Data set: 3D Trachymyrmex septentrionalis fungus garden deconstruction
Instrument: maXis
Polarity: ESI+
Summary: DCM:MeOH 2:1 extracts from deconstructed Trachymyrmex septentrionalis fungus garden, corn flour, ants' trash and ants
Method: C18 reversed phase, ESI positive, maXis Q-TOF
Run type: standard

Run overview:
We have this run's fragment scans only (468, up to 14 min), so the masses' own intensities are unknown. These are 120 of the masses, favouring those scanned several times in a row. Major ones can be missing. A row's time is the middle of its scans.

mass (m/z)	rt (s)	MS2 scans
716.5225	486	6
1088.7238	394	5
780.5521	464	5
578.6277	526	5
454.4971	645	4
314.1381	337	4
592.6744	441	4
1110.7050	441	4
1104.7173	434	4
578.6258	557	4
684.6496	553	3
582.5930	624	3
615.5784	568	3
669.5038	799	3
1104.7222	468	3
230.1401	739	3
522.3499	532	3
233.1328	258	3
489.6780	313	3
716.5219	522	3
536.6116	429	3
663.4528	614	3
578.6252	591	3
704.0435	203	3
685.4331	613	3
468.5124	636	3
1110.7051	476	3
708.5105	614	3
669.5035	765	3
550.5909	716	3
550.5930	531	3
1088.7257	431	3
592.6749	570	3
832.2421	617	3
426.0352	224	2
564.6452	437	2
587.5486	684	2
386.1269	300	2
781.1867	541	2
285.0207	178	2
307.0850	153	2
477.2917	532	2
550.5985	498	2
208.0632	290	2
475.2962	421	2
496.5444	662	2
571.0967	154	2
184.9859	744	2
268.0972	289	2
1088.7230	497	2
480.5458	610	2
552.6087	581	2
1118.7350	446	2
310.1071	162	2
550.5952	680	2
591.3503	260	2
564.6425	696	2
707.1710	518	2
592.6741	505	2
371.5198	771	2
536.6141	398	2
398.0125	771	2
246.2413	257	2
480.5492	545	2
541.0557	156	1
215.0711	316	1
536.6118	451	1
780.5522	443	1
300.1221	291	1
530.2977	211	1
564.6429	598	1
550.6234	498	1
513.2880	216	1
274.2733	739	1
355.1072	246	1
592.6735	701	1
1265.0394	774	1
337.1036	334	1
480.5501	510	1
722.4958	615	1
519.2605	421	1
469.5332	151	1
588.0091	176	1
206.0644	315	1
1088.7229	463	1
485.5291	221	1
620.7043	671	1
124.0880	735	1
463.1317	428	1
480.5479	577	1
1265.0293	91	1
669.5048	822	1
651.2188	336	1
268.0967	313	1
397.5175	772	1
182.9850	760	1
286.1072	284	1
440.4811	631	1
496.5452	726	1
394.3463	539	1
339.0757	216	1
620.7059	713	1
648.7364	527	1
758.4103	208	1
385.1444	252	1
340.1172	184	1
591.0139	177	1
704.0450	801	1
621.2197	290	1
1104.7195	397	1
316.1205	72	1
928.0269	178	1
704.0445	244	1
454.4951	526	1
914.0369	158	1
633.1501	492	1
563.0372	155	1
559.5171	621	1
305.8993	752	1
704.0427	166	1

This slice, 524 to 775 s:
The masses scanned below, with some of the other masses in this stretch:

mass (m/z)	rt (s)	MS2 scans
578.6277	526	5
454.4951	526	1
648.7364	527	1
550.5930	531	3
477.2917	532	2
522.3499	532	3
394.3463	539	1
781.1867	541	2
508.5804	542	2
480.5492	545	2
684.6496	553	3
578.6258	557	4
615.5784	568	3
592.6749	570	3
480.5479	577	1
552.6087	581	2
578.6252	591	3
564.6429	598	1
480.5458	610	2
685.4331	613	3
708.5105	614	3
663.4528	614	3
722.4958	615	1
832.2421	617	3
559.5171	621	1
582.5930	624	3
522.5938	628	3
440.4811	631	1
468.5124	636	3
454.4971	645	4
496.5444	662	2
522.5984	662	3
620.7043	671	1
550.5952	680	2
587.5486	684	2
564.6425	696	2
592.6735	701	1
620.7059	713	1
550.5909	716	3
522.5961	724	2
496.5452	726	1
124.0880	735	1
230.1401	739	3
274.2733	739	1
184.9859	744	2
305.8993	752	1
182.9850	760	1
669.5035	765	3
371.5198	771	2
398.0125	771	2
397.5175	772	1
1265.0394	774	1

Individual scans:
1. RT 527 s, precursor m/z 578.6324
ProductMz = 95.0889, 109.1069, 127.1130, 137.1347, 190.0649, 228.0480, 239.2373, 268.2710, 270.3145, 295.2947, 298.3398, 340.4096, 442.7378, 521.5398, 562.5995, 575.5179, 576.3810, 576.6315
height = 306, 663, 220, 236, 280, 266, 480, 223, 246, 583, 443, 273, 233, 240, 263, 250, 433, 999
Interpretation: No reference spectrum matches. No confident formula. Fragments with one fitting formula: 127.1130 C8H15O+.

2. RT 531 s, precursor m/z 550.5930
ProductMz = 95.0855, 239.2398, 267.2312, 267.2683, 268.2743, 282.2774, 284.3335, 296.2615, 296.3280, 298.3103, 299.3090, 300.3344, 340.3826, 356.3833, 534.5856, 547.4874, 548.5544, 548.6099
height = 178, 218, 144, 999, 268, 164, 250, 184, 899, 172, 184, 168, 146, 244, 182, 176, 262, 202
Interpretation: Best ion formula, uncertain: C37H76NO+. A better scan would help confirm this.

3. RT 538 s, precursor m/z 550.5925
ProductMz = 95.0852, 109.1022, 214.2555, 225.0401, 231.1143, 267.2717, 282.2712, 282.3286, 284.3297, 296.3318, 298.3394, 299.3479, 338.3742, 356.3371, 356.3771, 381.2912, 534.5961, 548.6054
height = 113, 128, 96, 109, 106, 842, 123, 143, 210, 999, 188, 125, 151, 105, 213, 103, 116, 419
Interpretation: Best ion formula, uncertain: C37H76NO+.

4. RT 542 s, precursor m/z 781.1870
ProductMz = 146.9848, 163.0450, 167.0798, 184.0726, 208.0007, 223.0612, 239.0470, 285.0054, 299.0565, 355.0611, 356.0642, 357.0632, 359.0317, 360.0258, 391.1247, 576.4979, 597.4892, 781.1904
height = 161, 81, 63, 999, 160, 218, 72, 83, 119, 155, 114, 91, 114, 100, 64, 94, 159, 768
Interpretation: Reads as siloxane background ion. A better scan would help confirm this.

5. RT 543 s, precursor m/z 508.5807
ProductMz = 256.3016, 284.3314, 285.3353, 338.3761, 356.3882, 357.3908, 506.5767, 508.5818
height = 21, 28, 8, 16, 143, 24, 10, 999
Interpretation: Best ion formula, uncertain: C35H74N+. A better scan would help confirm this.

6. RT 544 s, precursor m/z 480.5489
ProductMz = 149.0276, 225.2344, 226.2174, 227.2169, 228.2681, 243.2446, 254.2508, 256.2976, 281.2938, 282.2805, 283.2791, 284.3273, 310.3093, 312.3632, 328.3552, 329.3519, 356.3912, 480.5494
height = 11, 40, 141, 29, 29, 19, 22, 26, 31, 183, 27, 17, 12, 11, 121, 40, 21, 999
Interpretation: Best ion formula, uncertain: C33H70N+. A better scan would help confirm this.

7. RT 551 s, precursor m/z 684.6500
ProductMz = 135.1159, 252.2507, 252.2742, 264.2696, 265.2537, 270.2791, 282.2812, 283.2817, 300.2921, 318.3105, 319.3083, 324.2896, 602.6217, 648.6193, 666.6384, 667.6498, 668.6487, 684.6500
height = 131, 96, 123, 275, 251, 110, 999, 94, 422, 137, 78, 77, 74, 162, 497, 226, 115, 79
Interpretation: A weak lead: Cer 42:0;O4, C42H85NO5, [M+H]+.
Assigned peaks: 684.6500: C42H86NO5+ (precursor) | 666.6384: C42H84NO4+ (loss of H2O) | 602.6217: C41H80NO+ | 324.2896: C20H38NO2+ | 300.2921: C18H38NO2+ | 282.2812: C18H36NO+ | 270.2791: C17H36NO+ | 265.2537: C18H33O+ | 264.2696: C18H34N+

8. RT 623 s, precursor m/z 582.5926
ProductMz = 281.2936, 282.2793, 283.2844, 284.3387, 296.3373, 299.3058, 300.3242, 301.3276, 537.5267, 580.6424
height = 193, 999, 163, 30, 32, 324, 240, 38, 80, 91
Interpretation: Tentatively N-[2-(hexadecanoylamino)ethyl]octadecanamide, CCCCCCCCCCCCCCCCCC(=O)NCCNC(=O)CCCCCCCCCCCCCCC or a related isomer (C36H72N2O2, [M+NH4]+). A better scan would help confirm this.
Assigned peaks: 299.3058: C18H39N2O+ | 282.2793: C18H36NO+

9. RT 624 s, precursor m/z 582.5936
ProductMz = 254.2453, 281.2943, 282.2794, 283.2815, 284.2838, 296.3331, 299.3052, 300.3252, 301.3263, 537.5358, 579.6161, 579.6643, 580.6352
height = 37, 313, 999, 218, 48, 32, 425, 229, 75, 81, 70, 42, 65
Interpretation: Best ion formula, uncertain: C36H76N3O2+.
Assigned peaks: 537.5358: C34H69N2O2+ (loss of C2H7N) | 300.3252: C19H42NO+ | 299.3052: C18H39N2O+ | 282.2794: C18H36NO+ | 281.2943: C18H37N2+
Candidates for C36H72N2O2 [M+NH4]+, with the chance of each: N-[2-(hexadecanoylamino)ethyl]octadecanamide, CCCCCCCCCCCCCCCCCC(=O)NCCNC(=O)CCCCCCCCCCCCCCC (0.48) | other (0.52)

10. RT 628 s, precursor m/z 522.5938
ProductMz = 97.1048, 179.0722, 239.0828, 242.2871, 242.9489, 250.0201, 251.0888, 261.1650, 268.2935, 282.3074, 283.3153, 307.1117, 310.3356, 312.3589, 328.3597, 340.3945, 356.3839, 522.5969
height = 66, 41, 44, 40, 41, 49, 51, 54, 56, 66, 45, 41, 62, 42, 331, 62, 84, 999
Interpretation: Best ion formula, uncertain: C36H76N+. A better scan would help confirm this.

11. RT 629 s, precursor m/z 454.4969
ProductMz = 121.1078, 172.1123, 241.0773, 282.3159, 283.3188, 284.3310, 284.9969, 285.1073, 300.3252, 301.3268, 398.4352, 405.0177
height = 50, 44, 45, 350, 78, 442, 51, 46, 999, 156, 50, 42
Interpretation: C30H64NO+; most likely C30H64NO as [M]+. No structure assigned.
Assigned peaks: 398.4352: C26H56NO+ (loss of C4H8) | 300.3252: C19H42NO+ (loss of C11H22) | 284.3310: C19H42N+ (loss of C11H22O) | 282.3159: C19H40N+ (loss of C11H24O)

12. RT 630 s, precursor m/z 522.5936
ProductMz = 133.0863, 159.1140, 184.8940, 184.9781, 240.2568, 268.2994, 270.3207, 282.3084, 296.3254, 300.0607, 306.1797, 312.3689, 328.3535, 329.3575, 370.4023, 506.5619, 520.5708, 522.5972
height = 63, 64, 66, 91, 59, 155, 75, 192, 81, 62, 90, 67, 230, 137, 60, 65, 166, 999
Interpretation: Best ion formula, uncertain: C36H76N+. A better scan would help confirm this.

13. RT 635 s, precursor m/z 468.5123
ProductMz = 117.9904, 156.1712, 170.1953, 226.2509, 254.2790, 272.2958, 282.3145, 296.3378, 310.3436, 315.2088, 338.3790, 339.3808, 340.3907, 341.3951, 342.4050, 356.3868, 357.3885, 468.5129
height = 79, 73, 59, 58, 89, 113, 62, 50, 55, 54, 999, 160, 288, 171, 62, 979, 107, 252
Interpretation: Best ion formula, uncertain: C31H66NO+.

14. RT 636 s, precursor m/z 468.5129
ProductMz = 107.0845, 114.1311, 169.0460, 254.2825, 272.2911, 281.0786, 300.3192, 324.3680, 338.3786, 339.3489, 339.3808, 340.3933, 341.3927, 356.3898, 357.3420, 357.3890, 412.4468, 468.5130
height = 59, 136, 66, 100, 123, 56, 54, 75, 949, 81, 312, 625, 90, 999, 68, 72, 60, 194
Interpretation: Best ion formula, uncertain: C31H66NO+.
Assigned peaks: 468.5130: C31H66NO+ (precursor) | 356.3898: C23H50NO+ (loss of C8H16) | 340.3933: C23H50N+ (loss of C8H16O) | 338.3786: C23H48N+ (loss of C8H18O)

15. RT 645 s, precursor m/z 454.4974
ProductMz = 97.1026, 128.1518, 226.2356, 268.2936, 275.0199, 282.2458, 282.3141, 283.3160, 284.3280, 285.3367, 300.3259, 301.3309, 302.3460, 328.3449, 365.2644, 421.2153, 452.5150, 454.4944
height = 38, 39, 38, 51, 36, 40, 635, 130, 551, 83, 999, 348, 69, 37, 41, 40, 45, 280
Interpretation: Best ion formula, uncertain: C30H64NO+. A better scan would help confirm this.

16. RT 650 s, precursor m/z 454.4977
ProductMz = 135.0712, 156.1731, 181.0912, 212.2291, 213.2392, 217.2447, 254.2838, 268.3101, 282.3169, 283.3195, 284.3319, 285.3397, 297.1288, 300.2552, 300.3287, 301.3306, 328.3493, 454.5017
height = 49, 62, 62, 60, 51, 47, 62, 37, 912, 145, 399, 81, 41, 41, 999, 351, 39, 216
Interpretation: Best ion formula, uncertain: C30H64NO+. A better scan would help confirm this.
Assigned peaks: 454.5017: C30H64NO+ (precursor) | 300.3287: C19H42NO+ (loss of C11H22) | 284.3319: C19H42N+ (loss of C11H22O) | 282.3169: C19H40N+ (loss of C11H24O) | 254.2838: C17H36N+

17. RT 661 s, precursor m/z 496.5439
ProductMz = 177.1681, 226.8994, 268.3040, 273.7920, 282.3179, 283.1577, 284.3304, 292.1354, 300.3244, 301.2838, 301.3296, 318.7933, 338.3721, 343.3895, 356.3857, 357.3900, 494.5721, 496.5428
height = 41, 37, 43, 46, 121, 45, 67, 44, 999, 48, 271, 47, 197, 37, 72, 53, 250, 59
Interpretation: Ion formula C33H70NO+; adduct and structure open. A better scan would help confirm this.

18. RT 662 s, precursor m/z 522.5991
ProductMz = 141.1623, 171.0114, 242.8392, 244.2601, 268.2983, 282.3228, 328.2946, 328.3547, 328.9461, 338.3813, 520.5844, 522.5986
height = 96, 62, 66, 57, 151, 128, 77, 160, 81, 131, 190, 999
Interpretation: Best ion formula, uncertain: C36H76N+. A better scan would help confirm this.

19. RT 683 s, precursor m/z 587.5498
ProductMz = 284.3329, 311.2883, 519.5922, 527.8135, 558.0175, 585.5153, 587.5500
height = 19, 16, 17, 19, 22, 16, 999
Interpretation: Ion formula C36H72N2NaO2+; adduct and structure open. Another ion of the same compound would help confirm this.

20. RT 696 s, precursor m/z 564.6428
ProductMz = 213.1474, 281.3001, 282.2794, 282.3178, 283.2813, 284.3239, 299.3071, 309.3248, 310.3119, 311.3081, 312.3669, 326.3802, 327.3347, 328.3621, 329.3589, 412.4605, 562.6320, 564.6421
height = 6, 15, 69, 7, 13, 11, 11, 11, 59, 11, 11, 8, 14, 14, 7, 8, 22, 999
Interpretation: Best ion formula, uncertain: C39H82N+. A better scan would help confirm this.

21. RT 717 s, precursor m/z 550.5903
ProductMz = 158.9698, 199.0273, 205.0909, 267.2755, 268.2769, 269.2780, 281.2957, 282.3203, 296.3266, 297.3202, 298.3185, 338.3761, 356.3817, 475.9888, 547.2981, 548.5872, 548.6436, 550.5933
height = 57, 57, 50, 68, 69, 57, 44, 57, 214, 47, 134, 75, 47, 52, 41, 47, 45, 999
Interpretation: Best ion formula, uncertain: C37H76NO+. A better scan would help confirm this.

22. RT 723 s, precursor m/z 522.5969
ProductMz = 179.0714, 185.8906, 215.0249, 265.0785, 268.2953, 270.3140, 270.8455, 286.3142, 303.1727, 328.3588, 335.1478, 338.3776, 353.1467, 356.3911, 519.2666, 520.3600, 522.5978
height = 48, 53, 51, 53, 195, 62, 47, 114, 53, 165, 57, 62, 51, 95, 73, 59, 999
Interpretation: Best ion formula, uncertain: C36H76N+.

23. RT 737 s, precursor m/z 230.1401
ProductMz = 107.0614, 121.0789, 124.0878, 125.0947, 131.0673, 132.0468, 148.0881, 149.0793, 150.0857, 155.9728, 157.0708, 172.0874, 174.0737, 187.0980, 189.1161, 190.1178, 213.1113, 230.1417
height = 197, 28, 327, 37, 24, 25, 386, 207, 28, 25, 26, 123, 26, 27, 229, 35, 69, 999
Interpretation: Best ion formula, uncertain: C12H16N5+. The call may need more than this one scan.
Assigned peaks: 230.1417: C12H16N5+ (precursor) | 187.0980: C10H11N4+ (loss of C2H5N) | 172.0874: C10H10N3+ (loss of C2H6N2) | 148.0881: C8H10N3+ (loss of C4H6N2) | 124.0878: C6H10N3+ (loss of C6H6N2) | 107.0614: C6H7N2+ (loss of C6H9N3)

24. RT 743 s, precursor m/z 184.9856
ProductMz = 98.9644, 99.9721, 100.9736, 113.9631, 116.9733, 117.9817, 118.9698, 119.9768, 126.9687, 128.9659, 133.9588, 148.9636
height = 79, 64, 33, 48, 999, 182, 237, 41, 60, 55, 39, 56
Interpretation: Reads as inorganic or metal-containing ion.

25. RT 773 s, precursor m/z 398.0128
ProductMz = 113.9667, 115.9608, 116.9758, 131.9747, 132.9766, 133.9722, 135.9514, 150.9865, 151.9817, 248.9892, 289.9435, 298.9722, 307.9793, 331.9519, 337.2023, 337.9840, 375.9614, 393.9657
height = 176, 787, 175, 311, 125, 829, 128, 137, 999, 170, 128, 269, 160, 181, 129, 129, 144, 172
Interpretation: Reads as inorganic or metal-containing ion.

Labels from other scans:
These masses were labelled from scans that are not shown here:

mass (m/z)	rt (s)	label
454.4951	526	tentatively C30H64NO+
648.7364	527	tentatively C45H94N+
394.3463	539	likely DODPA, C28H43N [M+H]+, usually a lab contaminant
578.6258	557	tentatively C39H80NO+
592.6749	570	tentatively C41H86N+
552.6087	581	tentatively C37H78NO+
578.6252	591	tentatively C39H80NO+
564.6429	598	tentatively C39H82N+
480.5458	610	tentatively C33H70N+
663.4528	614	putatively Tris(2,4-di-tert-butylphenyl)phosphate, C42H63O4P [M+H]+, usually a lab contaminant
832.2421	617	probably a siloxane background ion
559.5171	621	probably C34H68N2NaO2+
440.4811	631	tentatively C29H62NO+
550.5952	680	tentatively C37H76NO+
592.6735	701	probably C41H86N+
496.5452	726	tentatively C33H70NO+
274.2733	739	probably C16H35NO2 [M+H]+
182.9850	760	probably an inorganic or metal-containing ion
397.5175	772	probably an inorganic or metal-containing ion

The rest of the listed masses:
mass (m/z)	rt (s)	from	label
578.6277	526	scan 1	no label
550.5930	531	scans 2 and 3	tentatively C37H76NO+
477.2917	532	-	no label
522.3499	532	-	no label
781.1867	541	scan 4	probably a siloxane background ion
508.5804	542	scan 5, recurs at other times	tentatively C35H74N+ (perhaps background, or a peak's tail)
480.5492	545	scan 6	tentatively C33H70N+
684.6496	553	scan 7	tentatively Cer 42:0;O4, C42H85NO5 [M+H]+
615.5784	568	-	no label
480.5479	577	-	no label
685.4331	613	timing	probably [M+Na]+ of the molecule that gives 663.4528 (putatively Tris(2,4-di-tert-butylphenyl)phosphate), usually a lab contaminant
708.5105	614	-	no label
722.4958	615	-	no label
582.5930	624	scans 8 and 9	tentatively N-[2-(hexadecanoylamino)ethyl]octadecanamide or an isomer, C36H72N2O2 [M+NH4]+, usually a lab contaminant
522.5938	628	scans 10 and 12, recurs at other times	tentatively C36H76N+ (perhaps background, or a peak's tail)
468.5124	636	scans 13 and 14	tentatively C31H66NO+
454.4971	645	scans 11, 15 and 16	probably C30H64NO [M]+
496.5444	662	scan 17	probably C33H70NO+
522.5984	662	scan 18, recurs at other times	tentatively C36H76N+ (perhaps background, or a peak's tail)
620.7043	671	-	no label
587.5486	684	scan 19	probably C36H72N2NaO2+
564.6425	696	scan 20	tentatively C39H82N+
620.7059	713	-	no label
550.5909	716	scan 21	tentatively C37H76NO+
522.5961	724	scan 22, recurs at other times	tentatively C36H76N+ (perhaps background, or a peak's tail)
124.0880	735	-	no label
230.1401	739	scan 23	tentatively C12H16N5+
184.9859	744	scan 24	probably an inorganic or metal-containing ion
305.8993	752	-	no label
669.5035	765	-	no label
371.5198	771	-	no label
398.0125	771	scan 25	probably an inorganic or metal-containing ion
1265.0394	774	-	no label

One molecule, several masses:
- At 614 s, 2 masses probably come from one molecule, putatively Tris(2,4-di-tert-butylphenyl)phosphate (C42H63O4P), usually a lab contaminant: 663.4528 [M+H]+ and 685.4331 [M+Na]+.